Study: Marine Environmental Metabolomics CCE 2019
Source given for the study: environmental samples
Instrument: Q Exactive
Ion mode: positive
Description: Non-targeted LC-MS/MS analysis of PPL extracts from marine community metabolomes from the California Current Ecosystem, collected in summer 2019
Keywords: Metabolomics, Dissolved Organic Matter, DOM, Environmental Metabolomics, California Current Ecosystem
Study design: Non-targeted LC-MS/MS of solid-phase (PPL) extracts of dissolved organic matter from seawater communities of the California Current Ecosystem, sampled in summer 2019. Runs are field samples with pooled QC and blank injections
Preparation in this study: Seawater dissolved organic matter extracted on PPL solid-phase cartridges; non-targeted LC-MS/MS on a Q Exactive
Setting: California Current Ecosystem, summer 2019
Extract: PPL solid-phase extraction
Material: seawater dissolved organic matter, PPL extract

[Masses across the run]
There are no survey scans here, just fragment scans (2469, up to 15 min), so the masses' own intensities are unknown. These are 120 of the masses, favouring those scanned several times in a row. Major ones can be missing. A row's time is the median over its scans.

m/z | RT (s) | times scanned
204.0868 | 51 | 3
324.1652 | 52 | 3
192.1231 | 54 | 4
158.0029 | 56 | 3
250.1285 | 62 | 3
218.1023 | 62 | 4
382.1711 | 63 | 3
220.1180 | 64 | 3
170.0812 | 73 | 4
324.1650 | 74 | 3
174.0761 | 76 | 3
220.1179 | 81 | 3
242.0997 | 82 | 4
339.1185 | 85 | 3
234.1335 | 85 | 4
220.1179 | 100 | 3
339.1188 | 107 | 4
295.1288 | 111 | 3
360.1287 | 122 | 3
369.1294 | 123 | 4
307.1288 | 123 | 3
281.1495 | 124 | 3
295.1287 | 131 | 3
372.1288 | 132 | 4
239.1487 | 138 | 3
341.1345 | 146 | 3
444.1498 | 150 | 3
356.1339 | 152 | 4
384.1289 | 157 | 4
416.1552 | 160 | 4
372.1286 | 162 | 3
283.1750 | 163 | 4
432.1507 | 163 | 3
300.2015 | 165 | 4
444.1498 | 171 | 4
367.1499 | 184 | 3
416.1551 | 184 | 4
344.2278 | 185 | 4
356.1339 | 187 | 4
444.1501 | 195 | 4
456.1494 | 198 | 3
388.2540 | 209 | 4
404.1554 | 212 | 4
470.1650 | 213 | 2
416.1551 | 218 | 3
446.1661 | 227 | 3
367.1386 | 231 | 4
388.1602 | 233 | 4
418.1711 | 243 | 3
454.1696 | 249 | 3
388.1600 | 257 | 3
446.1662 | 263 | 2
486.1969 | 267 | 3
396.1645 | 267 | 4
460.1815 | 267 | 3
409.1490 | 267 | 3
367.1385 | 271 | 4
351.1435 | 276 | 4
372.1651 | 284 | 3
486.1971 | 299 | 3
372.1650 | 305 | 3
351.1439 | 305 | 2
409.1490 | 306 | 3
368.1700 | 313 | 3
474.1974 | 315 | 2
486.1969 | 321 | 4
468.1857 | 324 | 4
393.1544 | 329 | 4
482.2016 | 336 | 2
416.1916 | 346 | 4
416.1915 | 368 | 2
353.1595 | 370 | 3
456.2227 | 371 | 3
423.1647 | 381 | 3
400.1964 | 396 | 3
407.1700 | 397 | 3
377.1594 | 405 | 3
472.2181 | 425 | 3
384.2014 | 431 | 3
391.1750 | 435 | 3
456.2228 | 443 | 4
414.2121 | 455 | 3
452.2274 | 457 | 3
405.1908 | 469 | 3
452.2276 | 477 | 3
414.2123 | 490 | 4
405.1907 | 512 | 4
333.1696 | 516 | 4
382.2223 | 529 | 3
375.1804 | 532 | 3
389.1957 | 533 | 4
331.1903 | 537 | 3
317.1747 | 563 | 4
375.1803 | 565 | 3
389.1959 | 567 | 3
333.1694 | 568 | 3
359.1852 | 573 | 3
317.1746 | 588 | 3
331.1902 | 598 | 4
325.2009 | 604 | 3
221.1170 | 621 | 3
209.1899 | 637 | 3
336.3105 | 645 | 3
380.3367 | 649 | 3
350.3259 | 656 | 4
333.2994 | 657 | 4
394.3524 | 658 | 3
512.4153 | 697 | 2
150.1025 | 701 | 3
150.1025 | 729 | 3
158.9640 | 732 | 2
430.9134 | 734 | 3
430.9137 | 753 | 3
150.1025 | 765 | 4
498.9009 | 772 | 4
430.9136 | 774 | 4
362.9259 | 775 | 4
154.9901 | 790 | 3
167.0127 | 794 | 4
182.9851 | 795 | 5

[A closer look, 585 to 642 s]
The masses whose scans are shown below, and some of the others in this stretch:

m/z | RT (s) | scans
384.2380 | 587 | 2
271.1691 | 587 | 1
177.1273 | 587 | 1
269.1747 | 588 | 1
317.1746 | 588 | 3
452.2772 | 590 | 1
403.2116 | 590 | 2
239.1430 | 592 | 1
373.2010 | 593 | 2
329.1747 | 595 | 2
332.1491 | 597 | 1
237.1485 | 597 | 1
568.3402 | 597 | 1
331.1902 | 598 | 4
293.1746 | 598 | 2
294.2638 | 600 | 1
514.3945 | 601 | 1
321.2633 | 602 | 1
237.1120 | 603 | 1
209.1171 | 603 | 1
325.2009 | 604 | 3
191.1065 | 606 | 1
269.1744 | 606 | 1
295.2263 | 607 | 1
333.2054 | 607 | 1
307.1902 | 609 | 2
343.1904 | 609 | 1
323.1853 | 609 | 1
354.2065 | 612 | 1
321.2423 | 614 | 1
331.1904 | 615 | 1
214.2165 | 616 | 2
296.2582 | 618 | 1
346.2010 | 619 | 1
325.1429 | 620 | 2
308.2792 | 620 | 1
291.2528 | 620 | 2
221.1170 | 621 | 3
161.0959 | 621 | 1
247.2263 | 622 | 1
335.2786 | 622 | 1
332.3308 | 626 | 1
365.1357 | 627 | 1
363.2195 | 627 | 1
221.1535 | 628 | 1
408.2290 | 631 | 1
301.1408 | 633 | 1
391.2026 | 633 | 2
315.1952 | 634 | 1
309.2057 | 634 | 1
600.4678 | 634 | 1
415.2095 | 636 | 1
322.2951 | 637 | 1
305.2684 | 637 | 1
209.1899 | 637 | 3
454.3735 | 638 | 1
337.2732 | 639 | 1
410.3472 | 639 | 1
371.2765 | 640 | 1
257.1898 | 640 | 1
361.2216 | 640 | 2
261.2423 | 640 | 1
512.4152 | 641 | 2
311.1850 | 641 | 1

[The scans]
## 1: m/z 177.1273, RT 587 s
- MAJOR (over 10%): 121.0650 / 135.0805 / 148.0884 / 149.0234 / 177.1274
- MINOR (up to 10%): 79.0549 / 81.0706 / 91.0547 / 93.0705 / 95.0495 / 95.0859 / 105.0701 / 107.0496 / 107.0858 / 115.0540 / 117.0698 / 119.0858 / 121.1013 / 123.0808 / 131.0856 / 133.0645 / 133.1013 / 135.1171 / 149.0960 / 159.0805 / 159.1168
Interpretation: The ion is C12H17O+.
Fragment ions:
- m/z 79.0549 C6H7+ loss of C6H10O
- m/z 81.0706 C6H9+ loss of C6H8O
- m/z 91.0547 C7H7+ loss of C5H10O
- m/z 93.0705 C7H9+ loss of C5H8O
- m/z 95.0495 C6H7O+ loss of C6H10
- m/z 95.0859 C7H11+ loss of C5H6O
- m/z 105.0701 C8H9+ loss of C4H8O
- m/z 107.0496 C7H7O+ loss of C5H10
- m/z 107.0858 C8H11+ loss of C4H6O
- m/z 115.0540 C9H7+
- m/z 117.0698 C9H9+ loss of C3H8O
- m/z 119.0858 C9H11+ loss of C3H6O
- m/z 121.0650 C8H9O+ loss of C4H8
- m/z 121.1013 C9H13+ loss of C3H4O
- m/z 123.0808 C8H11O+ loss of C4H6
- m/z 131.0856 C10H11+ loss of C2H6O
- m/z 133.0645 C9H9O+ loss of C3H8
- m/z 133.1013 C10H13+ loss of C2H4O
- m/z 135.0805 C9H11O+ loss of C3H6
- m/z 135.1171 C10H15+ loss of C2H2O
- m/z 148.0884 C10H12O+•
- m/z 149.0960 C10H13O+ loss of C2H4
- m/z 159.1168 C12H15+ loss of H2O
- m/z 177.1274 C12H17O+ (precursor)

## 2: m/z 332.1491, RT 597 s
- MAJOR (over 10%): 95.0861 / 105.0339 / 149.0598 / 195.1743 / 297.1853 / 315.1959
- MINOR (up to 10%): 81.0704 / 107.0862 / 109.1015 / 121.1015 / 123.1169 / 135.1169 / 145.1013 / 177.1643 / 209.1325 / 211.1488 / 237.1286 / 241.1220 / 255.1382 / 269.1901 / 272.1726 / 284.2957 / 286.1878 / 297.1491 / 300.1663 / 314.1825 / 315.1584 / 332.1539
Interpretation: The ion is C18H22NO5+.
Fragment ions:
- m/z 81.0704 C6H9+
- m/z 95.0861 C7H11+
- m/z 105.0339 C7H5O+
- m/z 107.0862 C8H11+
- m/z 109.1015 C8H13+
- m/z 121.1015 C9H13+
- m/z 123.1169 C9H15+
- m/z 135.1169 C10H15+
- m/z 145.1013 C11H13+
- m/z 149.0598 C9H9O2+
- m/z 209.1325 C16H17+
- m/z 211.1488 C16H19+
- m/z 237.1286 C17H17O+ loss of CH5NO4
- m/z 255.1382 C17H19O2+ loss of CH3NO3
- m/z 332.1539 C18H22NO5+ (precursor)

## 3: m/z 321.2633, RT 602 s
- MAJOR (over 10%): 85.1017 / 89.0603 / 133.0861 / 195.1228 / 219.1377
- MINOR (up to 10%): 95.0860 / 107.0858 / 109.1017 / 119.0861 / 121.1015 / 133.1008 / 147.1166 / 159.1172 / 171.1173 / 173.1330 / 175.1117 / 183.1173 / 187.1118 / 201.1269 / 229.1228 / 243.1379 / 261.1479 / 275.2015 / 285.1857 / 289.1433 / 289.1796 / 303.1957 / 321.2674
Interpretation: Likely formula C17H36O5 ([M+H]+, ion C17H37O5+).
Possible structures for C17H36O5 [M+H]+ (probability):
- 2-[2-[2-(2-nonoxyethoxy)ethoxy]ethoxy]ethanol, CCCCCCCCCOCCOCCOCCOCCO: 0.27
- other: 0.73
Fragment ions:
- m/z 85.1017 C6H13+
- m/z 95.0860 C7H11+
- m/z 107.0858 C8H11+
- m/z 109.1017 C8H13+
- m/z 119.0861 C9H11+
- m/z 121.1015 C9H13+
- m/z 133.1008 C10H13+
- m/z 147.1166 C11H15+
- m/z 159.1172 C12H15+
- m/z 173.1330 C13H17+
- m/z 195.1228 C8H19O5+
- m/z 321.2674 C17H37O5+ (precursor)

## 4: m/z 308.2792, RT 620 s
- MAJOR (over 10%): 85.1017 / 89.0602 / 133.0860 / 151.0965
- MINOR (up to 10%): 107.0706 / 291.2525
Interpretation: Tentatively 2-[2-(2-decoxyethoxy)ethoxy]ethanol, CCCCCCCCCCOCCOCCOCCO or a related isomer (C16H34O4, [M+NH4]+). Class: Organooxygen compounds.
Fragment ions:
- m/z 85.1017 C6H13+
- m/z 107.0706 C4H11O3+
- m/z 151.0965 C6H15O4+

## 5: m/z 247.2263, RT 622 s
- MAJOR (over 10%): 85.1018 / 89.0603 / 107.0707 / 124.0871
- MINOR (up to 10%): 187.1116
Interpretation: Tentatively 2-(2-decoxyethoxy)ethanol, CCCCCCCCCCOCCOCCO or a related isomer (C14H30O3, [M+H]+). Class: Organooxygen compounds.
Fragment ions:
- m/z 85.1018 C6H13+
- m/z 107.0707 C4H11O3+

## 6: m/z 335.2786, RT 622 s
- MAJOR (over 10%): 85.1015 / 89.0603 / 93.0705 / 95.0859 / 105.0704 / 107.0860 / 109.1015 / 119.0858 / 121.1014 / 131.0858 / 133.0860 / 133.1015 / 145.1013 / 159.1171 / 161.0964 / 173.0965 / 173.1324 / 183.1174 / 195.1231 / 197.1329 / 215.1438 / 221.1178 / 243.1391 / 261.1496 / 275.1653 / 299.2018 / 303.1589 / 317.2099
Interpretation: Likely formula C18H38O5 ([M+H]+, ion C18H39O5+). This scan alone may not settle the call.
Possible structures for C18H38O5 [M+H]+ (probability):
- 2-[2-[2-(2-decoxyethoxy)ethoxy]ethoxy]ethanol, CCCCCCCCCCOCCOCCOCCOCCO: 0.16
- other: 0.84
Fragment ions:
- m/z 85.1015 C6H13+
- m/z 93.0705 C7H9+
- m/z 95.0859 C7H11+
- m/z 105.0704 C8H9+
- m/z 107.0860 C8H11+
- m/z 109.1015 C8H13+
- m/z 119.0858 C9H11+
- m/z 121.1014 C9H13+
- m/z 131.0858 C10H11+
- m/z 133.1015 C10H13+
- m/z 145.1013 C11H13+
- m/z 159.1171 C12H15+
- m/z 173.1324 C13H17+
- m/z 195.1231 C8H19O5+

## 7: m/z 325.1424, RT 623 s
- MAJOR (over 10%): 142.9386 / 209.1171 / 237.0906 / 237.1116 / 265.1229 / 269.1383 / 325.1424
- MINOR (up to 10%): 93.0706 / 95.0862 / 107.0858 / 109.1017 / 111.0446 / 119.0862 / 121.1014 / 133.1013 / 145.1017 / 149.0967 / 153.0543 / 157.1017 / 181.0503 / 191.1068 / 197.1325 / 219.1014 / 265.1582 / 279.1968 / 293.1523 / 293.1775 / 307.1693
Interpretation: Best ion formula, uncertain: C20H21O4+. This scan alone may not settle the call.
Fragment ions:
- m/z 93.0706 C7H9+
- m/z 95.0862 C7H11+
- m/z 107.0858 C8H11+
- m/z 109.1017 C8H13+
- m/z 111.0446 C6H7O2+
- m/z 119.0862 C9H11+
- m/z 121.1014 C9H13+
- m/z 133.1013 C10H13+
- m/z 145.1017 C11H13+
- m/z 149.0967 C10H13O+
- m/z 153.0543 C8H9O3+
- m/z 157.1017 C12H13+
- m/z 181.0503 C9H9O4+
- m/z 191.1068 C12H15O2+
- m/z 197.1325 C15H17+
- m/z 209.1171 C12H17O3+
- m/z 219.1014 C13H15O3+
- m/z 237.0906 C16H13O2+ loss of C4H8O2
- m/z 265.1229 C18H17O2+ loss of C2H4O2
- m/z 325.1424 C20H21O4+ (precursor)

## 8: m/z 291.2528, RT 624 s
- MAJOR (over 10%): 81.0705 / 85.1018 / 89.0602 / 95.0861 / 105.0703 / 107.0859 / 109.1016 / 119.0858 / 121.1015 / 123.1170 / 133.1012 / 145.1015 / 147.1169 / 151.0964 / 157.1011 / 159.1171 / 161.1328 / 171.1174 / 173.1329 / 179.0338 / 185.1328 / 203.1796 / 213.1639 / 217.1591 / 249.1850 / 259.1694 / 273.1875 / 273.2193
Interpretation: Appears at about the same time as scan 4, and the two masses fit one molecule, C16H34O4, as [M+NH4]+ there and [M+H]+ here. Tentatively 2-[2-(2-decoxyethoxy)ethoxy]ethanol, CCCCCCCCCCOCCOCCOCCO or a related isomer (C16H34O4, [M+H]+). Class: Organooxygen compounds.
Possible structures for C16H34O4 [M+H]+ (probability):
- 2-[2-(2-decoxyethoxy)ethoxy]ethanol, CCCCCCCCCCOCCOCCOCCO: 0.23
- other: 0.77
Fragment ions:
- m/z 81.0705 C6H9+
- m/z 85.1018 C6H13+
- m/z 95.0861 C7H11+
- m/z 105.0703 C8H9+
- m/z 107.0859 C8H11+
- m/z 109.1016 C8H13+
- m/z 119.0858 C9H11+
- m/z 121.1015 C9H13+
- m/z 123.1170 C9H15+
- m/z 133.1012 C10H13+
- m/z 147.1169 C11H15+
- m/z 151.0964 C6H15O4+
- m/z 203.1796 C15H23+

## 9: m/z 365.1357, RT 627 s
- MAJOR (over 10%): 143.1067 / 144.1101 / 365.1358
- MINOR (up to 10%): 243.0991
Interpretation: Likely formula C20H22O5 ([M+Na]+, ion C20H22NaO5+). This scan alone may not settle the call.
Fragment ions:
- m/z 143.1067 C8H15O2+
- m/z 365.1358 C20H22NaO5+ (precursor)

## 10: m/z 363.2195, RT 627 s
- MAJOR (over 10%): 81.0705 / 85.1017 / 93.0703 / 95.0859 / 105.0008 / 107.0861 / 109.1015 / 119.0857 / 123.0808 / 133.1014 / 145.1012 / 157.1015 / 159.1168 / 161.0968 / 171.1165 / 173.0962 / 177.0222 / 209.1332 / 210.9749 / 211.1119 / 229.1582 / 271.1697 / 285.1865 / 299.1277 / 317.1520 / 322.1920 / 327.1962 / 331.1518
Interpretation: The ion is C18H35O5S+. This scan alone may not settle the call.
Fragment ions:
- m/z 81.0705 C6H9+
- m/z 85.1017 C6H13+
- m/z 93.0703 C7H9+
- m/z 95.0859 C7H11+
- m/z 105.0008 C3H5O2S+
- m/z 107.0861 C8H11+
- m/z 109.1015 C8H13+
- m/z 119.0857 C9H11+
- m/z 123.0808 C8H11O+
- m/z 133.1014 C10H13+
- m/z 145.1012 C11H13+
- m/z 157.1015 C12H13+
- m/z 159.1168 C12H15+
- m/z 161.0968 C11H13O+
- m/z 171.1165 C13H15+
- m/z 173.0962 C12H13O+
- m/z 177.0222 C6H9O4S+

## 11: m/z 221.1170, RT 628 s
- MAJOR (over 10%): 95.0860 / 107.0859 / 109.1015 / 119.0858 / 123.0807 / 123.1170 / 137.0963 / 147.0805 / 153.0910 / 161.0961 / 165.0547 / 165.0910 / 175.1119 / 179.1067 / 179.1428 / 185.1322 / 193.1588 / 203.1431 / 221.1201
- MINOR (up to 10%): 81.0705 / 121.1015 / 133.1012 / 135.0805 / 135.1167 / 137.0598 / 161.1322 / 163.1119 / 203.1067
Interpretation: The ion is C13H17O3+.
Fragment ions:
- m/z 81.0705 C6H9+
- m/z 95.0860 C7H11+
- m/z 107.0859 C8H11+
- m/z 109.1015 C8H13+
- m/z 119.0858 C9H11+
- m/z 121.1015 C9H13+
- m/z 123.0807 C8H11O+ loss of C5H6O2
- m/z 123.1170 C9H15+ loss of C4H2O3
- m/z 133.1012 C10H13+ loss of C3H4O3
- m/z 135.0805 C9H11O+ loss of C4H6O2
- m/z 135.1167 C10H15+ loss of C3H2O3
- m/z 137.0598 C8H9O2+ loss of C5H8O
- m/z 137.0963 C9H13O+ loss of C4H4O2
- m/z 147.0805 C10H11O+ loss of C3H6O2
- m/z 153.0910 C9H13O2+ loss of C4H4O
- m/z 161.0961 C11H13O+ loss of C2H4O2
- m/z 163.1119 C11H15O+ loss of C2H2O2
- m/z 165.0547 C9H9O3+ loss of C4H8
- m/z 165.0910 C10H13O2+ loss of C3H4O
- m/z 175.1119 C12H15O+ loss of CH2O2
- m/z 179.1067 C11H15O2+ loss of C2H2O
- m/z 203.1067 C13H15O2+ loss of H2O
- m/z 221.1201 C13H17O3+ (precursor)

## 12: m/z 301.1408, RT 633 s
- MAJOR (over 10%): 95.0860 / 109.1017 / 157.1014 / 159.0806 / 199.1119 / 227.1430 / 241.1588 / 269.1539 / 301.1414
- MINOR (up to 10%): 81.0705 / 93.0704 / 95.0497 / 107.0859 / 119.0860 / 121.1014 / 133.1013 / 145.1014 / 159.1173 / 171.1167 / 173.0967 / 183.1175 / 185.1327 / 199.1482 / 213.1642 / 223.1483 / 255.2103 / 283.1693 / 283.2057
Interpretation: Likely formula C16H22O4 ([M+Na]+, ion C16H22NaO4+).
Fragment ions:
- m/z 81.0705 C6H9+
- m/z 93.0704 C7H9+
- m/z 95.0497 C6H7O+
- m/z 95.0860 C7H11+
- m/z 107.0859 C8H11+
- m/z 109.1017 C8H13+
- m/z 119.0860 C9H11+
- m/z 121.1014 C9H13+
- m/z 133.1013 C10H13+
- m/z 145.1014 C11H13+
- m/z 157.1014 C12H13+
- m/z 159.0806 C11H11O+
- m/z 159.1173 C12H15+
- m/z 171.1167 C13H15+
- m/z 173.0967 C12H13O+
- m/z 183.1175 C14H15+
- m/z 185.1327 C14H17+
- m/z 199.1119 C14H15O+
- m/z 199.1482 C15H19+
- m/z 227.1430 C16H19O+
- m/z 301.1414 C16H22NaO4+ (precursor)

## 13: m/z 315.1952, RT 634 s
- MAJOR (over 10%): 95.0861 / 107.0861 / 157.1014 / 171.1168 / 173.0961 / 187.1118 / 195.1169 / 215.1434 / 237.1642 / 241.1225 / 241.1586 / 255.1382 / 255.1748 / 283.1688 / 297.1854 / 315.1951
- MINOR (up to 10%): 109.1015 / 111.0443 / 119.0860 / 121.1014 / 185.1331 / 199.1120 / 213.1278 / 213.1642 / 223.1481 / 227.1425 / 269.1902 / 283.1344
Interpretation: The ion is C20H27O3+.
Possible structures for C20H28O4 [M+H-H2O]+ (probability):
- COC12CCC3(C)C(CCC4C5(C)CCCC43OC5=O)(C1)C(=O)C2: 0.06
- Gibberellin A12, C=C1CC23CC1CCC2C1(C)CCCC(C)(C(=O)O)C1C3C(=O)O: 0.04
- other: 0.90
Fragment ions:
- m/z 95.0861 C7H11+
- m/z 107.0861 C8H11+
- m/z 109.1015 C8H13+
- m/z 111.0443 C6H7O2+
- m/z 119.0860 C9H11+
- m/z 121.1014 C9H13+
- m/z 157.1014 C12H13+
- m/z 171.1168 C13H15+
- m/z 173.0961 C12H13O+
- m/z 185.1331 C14H17+
- m/z 187.1118 C13H15O+
- m/z 195.1169 C15H15+
- m/z 199.1120 C14H15O+
- m/z 213.1278 C15H17O+
- m/z 213.1642 C16H21+
- m/z 215.1434 C15H19O+
- m/z 223.1481 C17H19+ loss of C3H8O3
- m/z 237.1642 C18H21+ loss of C2H6O3
- m/z 241.1225 C16H17O2+ loss of C4H10O
- m/z 241.1586 C17H21O+ loss of C3H6O2
- m/z 255.1382 C17H19O2+ loss of C3H8O
- m/z 255.1748 C18H23O+ loss of C2H4O2
- m/z 269.1902 C19H25O+ loss of CH2O2
- m/z 297.1854 C20H25O2+ loss of H2O
- m/z 315.1951 C20H27O3+ (precursor)

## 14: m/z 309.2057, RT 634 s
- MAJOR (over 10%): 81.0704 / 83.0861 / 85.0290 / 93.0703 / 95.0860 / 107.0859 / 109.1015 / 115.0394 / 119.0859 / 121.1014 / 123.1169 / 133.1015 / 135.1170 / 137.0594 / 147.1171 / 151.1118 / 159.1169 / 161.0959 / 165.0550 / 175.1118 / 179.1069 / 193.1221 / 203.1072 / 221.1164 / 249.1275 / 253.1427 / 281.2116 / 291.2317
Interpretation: The ion is C18H29O4+.
Fragment ions:
- m/z 81.0704 C6H9+
- m/z 83.0861 C6H11+
- m/z 85.0290 C4H5O2+
- m/z 93.0703 C7H9+
- m/z 95.0860 C7H11+
- m/z 107.0859 C8H11+
- m/z 109.1015 C8H13+
- m/z 115.0394 C5H7O3+
- m/z 119.0859 C9H11+
- m/z 121.1014 C9H13+
- m/z 123.1169 C9H15+
- m/z 133.1015 C10H13+
- m/z 135.1170 C10H15+
- m/z 137.0594 C8H9O2+
- m/z 147.1171 C11H15+
- m/z 151.1118 C10H15O+
- m/z 159.1169 C12H15+
- m/z 161.0959 C11H13O+
- m/z 165.0550 C9H9O3+
- m/z 175.1118 C12H15O+
- m/z 179.1069 C11H15O2+
- m/z 193.1221 C12H17O2+
- m/z 281.2116 C17H29O3+ loss of CO

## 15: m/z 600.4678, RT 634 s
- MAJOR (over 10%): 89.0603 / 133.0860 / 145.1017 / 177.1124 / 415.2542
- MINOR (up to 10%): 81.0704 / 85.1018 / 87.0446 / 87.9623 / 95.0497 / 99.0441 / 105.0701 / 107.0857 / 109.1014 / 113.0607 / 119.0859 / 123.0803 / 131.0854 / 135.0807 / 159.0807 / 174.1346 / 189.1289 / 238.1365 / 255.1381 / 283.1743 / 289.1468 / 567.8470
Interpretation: Likely Polidocanol, CCCCCCCCCCCCOCCOCCOCCOCCOCCOCCOCCOCCOCCO or a close isomer (C30H62O10, [M+NH4]+).
Fragment ions:
- m/z 81.0704 C6H9+
- m/z 85.1018 C6H13+
- m/z 87.0446 C4H7O2+
- m/z 89.0603 C4H9O2+
- m/z 95.0497 C6H7O+
- m/z 99.0441 C5H7O2+
- m/z 105.0701 C8H9+
- m/z 107.0857 C8H11+
- m/z 109.1014 C8H13+
- m/z 113.0607 C6H9O2+
- m/z 119.0859 C9H11+
- m/z 123.0803 C8H11O+
- m/z 131.0854 C10H11+
- m/z 133.0860 C6H13O3+
- m/z 135.0807 C9H11O+
- m/z 145.1017 C11H13+
- m/z 159.0807 C11H11O+
- m/z 177.1124 C8H17O4+
- m/z 255.1381 C17H19O2+
- m/z 415.2542 C18H39O10+

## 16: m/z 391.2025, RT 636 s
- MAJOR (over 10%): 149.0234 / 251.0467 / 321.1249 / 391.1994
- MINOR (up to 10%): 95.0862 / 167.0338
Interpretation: Likely formula C22H31O4P ([M+H]+, ion C22H32O4P+).
Possible structures for C22H31O4P [M+H]+ (probability):
- bis[4-(2-methylbutan-2-yl)phenyl] hydrogen phosphate, CCC(C)(C)c1ccc(OP(=O)(O)Oc2ccc(C(C)(C)CC)cc2)cc1: 0.11
- other: 0.89
Fragment ions:
- m/z 251.0467 C12H12O4P+
- m/z 321.1249 C17H22O4P+ loss of C5H10

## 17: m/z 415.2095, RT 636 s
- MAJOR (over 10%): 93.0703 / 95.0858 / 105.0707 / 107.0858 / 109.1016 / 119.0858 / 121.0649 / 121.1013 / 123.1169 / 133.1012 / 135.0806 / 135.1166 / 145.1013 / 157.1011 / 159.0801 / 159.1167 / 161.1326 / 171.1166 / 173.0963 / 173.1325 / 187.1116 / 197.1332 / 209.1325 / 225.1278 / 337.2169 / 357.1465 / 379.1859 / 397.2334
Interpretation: Best ion formula, uncertain: C22H32NaO6+.
Fragment ions:
- m/z 93.0703 C7H9+
- m/z 95.0858 C7H11+
- m/z 105.0707 C8H9+
- m/z 107.0858 C8H11+
- m/z 109.1016 C8H13+
- m/z 119.0858 C9H11+
- m/z 121.0649 C8H9O+
- m/z 121.1013 C9H13+
- m/z 123.1169 C9H15+
- m/z 133.1012 C10H13+
- m/z 135.0806 C9H11O+
- m/z 135.1166 C10H15+
- m/z 145.1013 C11H13+
- m/z 157.1011 C12H13+
- m/z 159.0801 C11H11O+
- m/z 159.1167 C12H15+
- m/z 161.1326 C12H17+
- m/z 171.1166 C13H15+
- m/z 173.0963 C12H13O+
- m/z 173.1325 C13H17+
- m/z 187.1116 C13H15O+
- m/z 197.1332 C15H17+
- m/z 209.1325 C16H17+
- m/z 225.1278 C16H17O+

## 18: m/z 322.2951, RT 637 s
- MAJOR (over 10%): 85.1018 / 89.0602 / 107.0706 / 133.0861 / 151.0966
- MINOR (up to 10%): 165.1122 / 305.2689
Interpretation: Tentatively 2-[2-(2-undecoxyethoxy)ethoxy]ethanol, CCCCCCCCCCCOCCOCCOCCO or a related isomer (C17H36O4, [M+NH4]+).
Fragment ions:
- m/z 85.1018 C6H13+
- m/z 107.0706 C4H11O3+
- m/z 151.0966 C6H15O4+
- m/z 165.1122 C7H17O4+

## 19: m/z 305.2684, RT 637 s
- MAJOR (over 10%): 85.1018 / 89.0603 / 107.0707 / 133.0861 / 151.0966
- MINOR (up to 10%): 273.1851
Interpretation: Elutes with scan 18, and the two masses fit one molecule, C17H36O4, as [M+NH4]+ there and [M+H]+ here. Likely 2-[2-(2-undecoxyethoxy)ethoxy]ethanol, CCCCCCCCCCCOCCOCCOCCO or a close isomer (C17H36O4, [M+H]+). Class: Organooxygen compounds.
Fragment ions:
- m/z 85.1018 C6H13+
- m/z 107.0707 C4H11O3+
- m/z 151.0966 C6H15O4+

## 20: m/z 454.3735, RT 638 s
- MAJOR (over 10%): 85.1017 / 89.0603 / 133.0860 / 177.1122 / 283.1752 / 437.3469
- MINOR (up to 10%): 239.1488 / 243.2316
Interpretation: Tentatively CCCCCCCCCCCOCCOCCOCCOCCOCCOCCO or a related isomer (C23H48O7, [M+NH4]+). Class: Organooxygen compounds.
Fragment ions:
- m/z 85.1017 C6H13+
- m/z 89.0603 C4H9O2+
- m/z 133.0860 C6H13O3+
- m/z 177.1122 C8H17O4+
- m/z 243.2316 C15H31O2+
- m/z 283.1752 C12H27O7+
- m/z 437.3469 C23H49O7+ loss of NH3

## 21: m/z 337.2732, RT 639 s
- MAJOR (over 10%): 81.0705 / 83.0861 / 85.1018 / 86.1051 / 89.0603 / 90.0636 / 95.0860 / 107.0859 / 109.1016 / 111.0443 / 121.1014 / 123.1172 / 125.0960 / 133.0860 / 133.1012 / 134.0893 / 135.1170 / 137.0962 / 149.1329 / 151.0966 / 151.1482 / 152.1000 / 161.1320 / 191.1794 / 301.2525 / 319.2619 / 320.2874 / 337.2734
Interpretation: The ion is C21H37O3+.
Fragment ions:
- m/z 81.0705 C6H9+
- m/z 83.0861 C6H11+
- m/z 85.1018 C6H13+
- m/z 95.0860 C7H11+
- m/z 107.0859 C8H11+
- m/z 109.1016 C8H13+
- m/z 111.0443 C6H7O2+
- m/z 121.1014 C9H13+
- m/z 123.1172 C9H15+
- m/z 125.0960 C8H13O+
- m/z 133.1012 C10H13+
- m/z 135.1170 C10H15+
- m/z 137.0962 C9H13O+
- m/z 149.1329 C11H17+
- m/z 151.1482 C11H19+
- m/z 161.1320 C12H17+
- m/z 191.1794 C14H23+
- m/z 301.2525 C21H33O+ loss of 2 H2O
- m/z 337.2734 C21H37O3+ (precursor)

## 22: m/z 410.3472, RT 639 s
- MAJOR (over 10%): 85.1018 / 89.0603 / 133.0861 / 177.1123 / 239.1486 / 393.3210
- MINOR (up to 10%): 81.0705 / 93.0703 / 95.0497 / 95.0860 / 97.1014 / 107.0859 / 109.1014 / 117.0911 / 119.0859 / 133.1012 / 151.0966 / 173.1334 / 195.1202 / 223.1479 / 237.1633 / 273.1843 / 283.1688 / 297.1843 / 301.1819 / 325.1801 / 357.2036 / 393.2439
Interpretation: Tentatively 2-[2-[2-[2-(2-undecoxyethoxy)ethoxy]ethoxy]ethoxy]ethanol, CCCCCCCCCCCOCCOCCOCCOCCOCCO or a related isomer (C21H44O6, [M+NH4]+). Class: Organooxygen compounds.
Fragment ions:
- m/z 81.0705 C6H9+
- m/z 85.1018 C6H13+
- m/z 93.0703 C7H9+
- m/z 95.0497 C6H7O+
- m/z 95.0860 C7H11+
- m/z 97.1014 C7H13+
- m/z 107.0859 C8H11+
- m/z 109.1014 C8H13+
- m/z 117.0911 C6H13O2+
- m/z 119.0859 C9H11+
- m/z 133.1012 C10H13+
- m/z 151.0966 C6H15O4+
- m/z 173.1334 C13H17+
- m/z 239.1486 C10H23O6+
- m/z 393.3210 C21H45O6+ loss of NH3

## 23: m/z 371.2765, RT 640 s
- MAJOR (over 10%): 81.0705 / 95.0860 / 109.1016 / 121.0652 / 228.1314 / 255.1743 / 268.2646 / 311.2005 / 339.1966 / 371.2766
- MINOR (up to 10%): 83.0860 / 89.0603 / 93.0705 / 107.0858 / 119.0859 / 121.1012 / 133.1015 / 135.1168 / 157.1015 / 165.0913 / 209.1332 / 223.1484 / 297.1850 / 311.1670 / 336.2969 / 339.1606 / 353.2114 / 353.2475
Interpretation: The ion is C19H40NaO5+. This ion alone may not settle the call.

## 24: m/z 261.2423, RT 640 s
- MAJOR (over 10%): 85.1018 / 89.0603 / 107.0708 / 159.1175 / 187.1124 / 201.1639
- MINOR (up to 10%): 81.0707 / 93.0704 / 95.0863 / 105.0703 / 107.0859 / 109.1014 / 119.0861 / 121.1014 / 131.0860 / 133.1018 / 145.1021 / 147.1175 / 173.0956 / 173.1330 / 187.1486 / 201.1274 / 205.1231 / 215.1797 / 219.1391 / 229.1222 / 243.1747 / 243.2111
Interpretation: Tentatively 2-(2-undecoxyethoxy)ethanol, CCCCCCCCCCCOCCOCCO or a related isomer (C15H32O3, [M+H]+).
Possible structures for C15H32O3 [M+H]+ (probability):
- 2-(2-undecoxyethoxy)ethanol, CCCCCCCCCCCOCCOCCO: 0.24
- other: 0.76
Fragment ions:
- m/z 81.0707 C6H9+
- m/z 85.1018 C6H13+
- m/z 93.0704 C7H9+
- m/z 95.0863 C7H11+
- m/z 107.0708 C4H11O3+
- m/z 107.0859 C8H11+
- m/z 109.1014 C8H13+
- m/z 121.1014 C9H13+

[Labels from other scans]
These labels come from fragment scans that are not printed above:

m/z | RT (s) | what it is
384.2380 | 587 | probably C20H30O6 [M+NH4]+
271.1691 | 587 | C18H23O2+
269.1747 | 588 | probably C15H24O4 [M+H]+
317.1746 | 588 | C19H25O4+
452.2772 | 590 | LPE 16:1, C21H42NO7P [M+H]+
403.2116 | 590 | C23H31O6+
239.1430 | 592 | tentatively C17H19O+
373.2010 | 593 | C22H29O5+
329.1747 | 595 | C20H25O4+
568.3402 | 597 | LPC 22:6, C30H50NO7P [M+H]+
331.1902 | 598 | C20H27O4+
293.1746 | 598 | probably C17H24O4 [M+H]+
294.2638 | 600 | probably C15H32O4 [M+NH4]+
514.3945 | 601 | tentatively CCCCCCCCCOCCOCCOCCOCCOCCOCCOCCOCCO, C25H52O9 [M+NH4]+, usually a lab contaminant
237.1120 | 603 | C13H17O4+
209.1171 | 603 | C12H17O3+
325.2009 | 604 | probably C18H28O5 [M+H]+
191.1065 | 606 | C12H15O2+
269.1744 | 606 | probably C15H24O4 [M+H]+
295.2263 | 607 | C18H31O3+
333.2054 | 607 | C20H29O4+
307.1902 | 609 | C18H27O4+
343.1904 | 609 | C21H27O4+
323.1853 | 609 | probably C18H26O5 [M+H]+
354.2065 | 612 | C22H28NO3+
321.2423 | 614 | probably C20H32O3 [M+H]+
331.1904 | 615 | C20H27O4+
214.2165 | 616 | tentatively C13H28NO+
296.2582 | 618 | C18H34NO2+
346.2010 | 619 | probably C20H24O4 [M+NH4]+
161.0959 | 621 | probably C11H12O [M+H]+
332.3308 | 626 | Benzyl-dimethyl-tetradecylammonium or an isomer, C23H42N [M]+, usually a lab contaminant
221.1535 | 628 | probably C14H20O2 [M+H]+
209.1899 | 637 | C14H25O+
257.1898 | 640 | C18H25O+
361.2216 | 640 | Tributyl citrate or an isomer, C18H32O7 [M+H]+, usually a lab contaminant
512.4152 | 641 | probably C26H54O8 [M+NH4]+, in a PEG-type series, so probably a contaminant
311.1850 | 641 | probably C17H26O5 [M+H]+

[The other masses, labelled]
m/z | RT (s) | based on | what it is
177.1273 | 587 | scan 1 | C12H17O+
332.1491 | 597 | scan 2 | C18H22NO5+
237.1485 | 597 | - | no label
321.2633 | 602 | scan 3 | probably C17H36O5 [M+H]+
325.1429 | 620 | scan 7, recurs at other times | tentatively C20H21O4+ (perhaps background, or a peak's tail)
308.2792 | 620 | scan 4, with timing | probably [M+NH4]+ of the molecule that gives 291.2528 (tentatively 2-[2-(2-decoxyethoxy)ethoxy]ethanol or an isomer), usually a lab contaminant
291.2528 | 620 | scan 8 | tentatively 2-[2-(2-decoxyethoxy)ethoxy]ethanol or an isomer, C16H34O4 [M+H]+, usually a lab contaminant
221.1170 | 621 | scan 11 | C13H17O3+
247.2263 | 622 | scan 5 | tentatively 2-(2-decoxyethoxy)ethanol or an isomer, C14H30O3 [M+H]+, usually a lab contaminant
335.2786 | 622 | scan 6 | probably C18H38O5 [M+H]+
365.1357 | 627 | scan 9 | probably C20H22O5 [M+Na]+
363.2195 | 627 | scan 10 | probably C18H35O5S+
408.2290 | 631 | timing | probably [M+NH4]+ of the molecule that gives 391.2026 (C22H31O4P)
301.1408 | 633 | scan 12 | probably C16H22O4 [M+Na]+
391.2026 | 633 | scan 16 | probably C22H31O4P [M+H]+
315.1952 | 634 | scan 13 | C20H27O3+
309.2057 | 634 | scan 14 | C18H29O4+
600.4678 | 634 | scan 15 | likely Polidocanol or an isomer, C30H62O10 [M+NH4]+, usually a lab contaminant
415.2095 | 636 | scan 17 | tentatively C22H32NaO6+
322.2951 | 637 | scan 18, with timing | probably [M+NH4]+ of the molecule that gives 305.2684 (likely 2-[2-(2-undecoxyethoxy)ethoxy]ethanol or an isomer), usually a lab contaminant
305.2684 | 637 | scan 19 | likely 2-[2-(2-undecoxyethoxy)ethoxy]ethanol or an isomer, C17H36O4 [M+H]+, usually a lab contaminant
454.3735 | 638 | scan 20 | tentatively CCCCCCCCCCCOCCOCCOCCOCCOCCOCCO or an isomer, C23H48O7 [M+NH4]+, usually a lab contaminant
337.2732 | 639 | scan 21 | C21H37O3+
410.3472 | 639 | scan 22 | tentatively 2-[2-[2-[2-(2-undecoxyethoxy)ethoxy]ethoxy]ethoxy]ethanol or an isomer, C21H44O6 [M+NH4]+, usually a lab contaminant
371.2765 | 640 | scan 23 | probably C19H40NaO5+
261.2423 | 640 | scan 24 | tentatively 2-(2-undecoxyethoxy)ethanol or an isomer, C15H32O3 [M+H]+, usually a lab contaminant

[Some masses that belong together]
- At 620 s, 2 masses probably come from one molecule, tentatively 2-[2-(2-decoxyethoxy)ethoxy]ethanol or an isomer (C16H34O4), usually a lab contaminant: 291.2528 [M+H]+ and 308.2792 [M+NH4]+.
- At 633 s, 2 masses probably come from one molecule, C22H31O4P: 391.2026 [M+H]+ and 408.2290 [M+NH4]+.
- At 637 s, 2 masses probably come from one molecule, likely 2-[2-(2-undecoxyethoxy)ethoxy]ethanol or an isomer (C17H36O4), usually a lab contaminant: 305.2684 [M+H]+ and 322.2951 [M+NH4]+.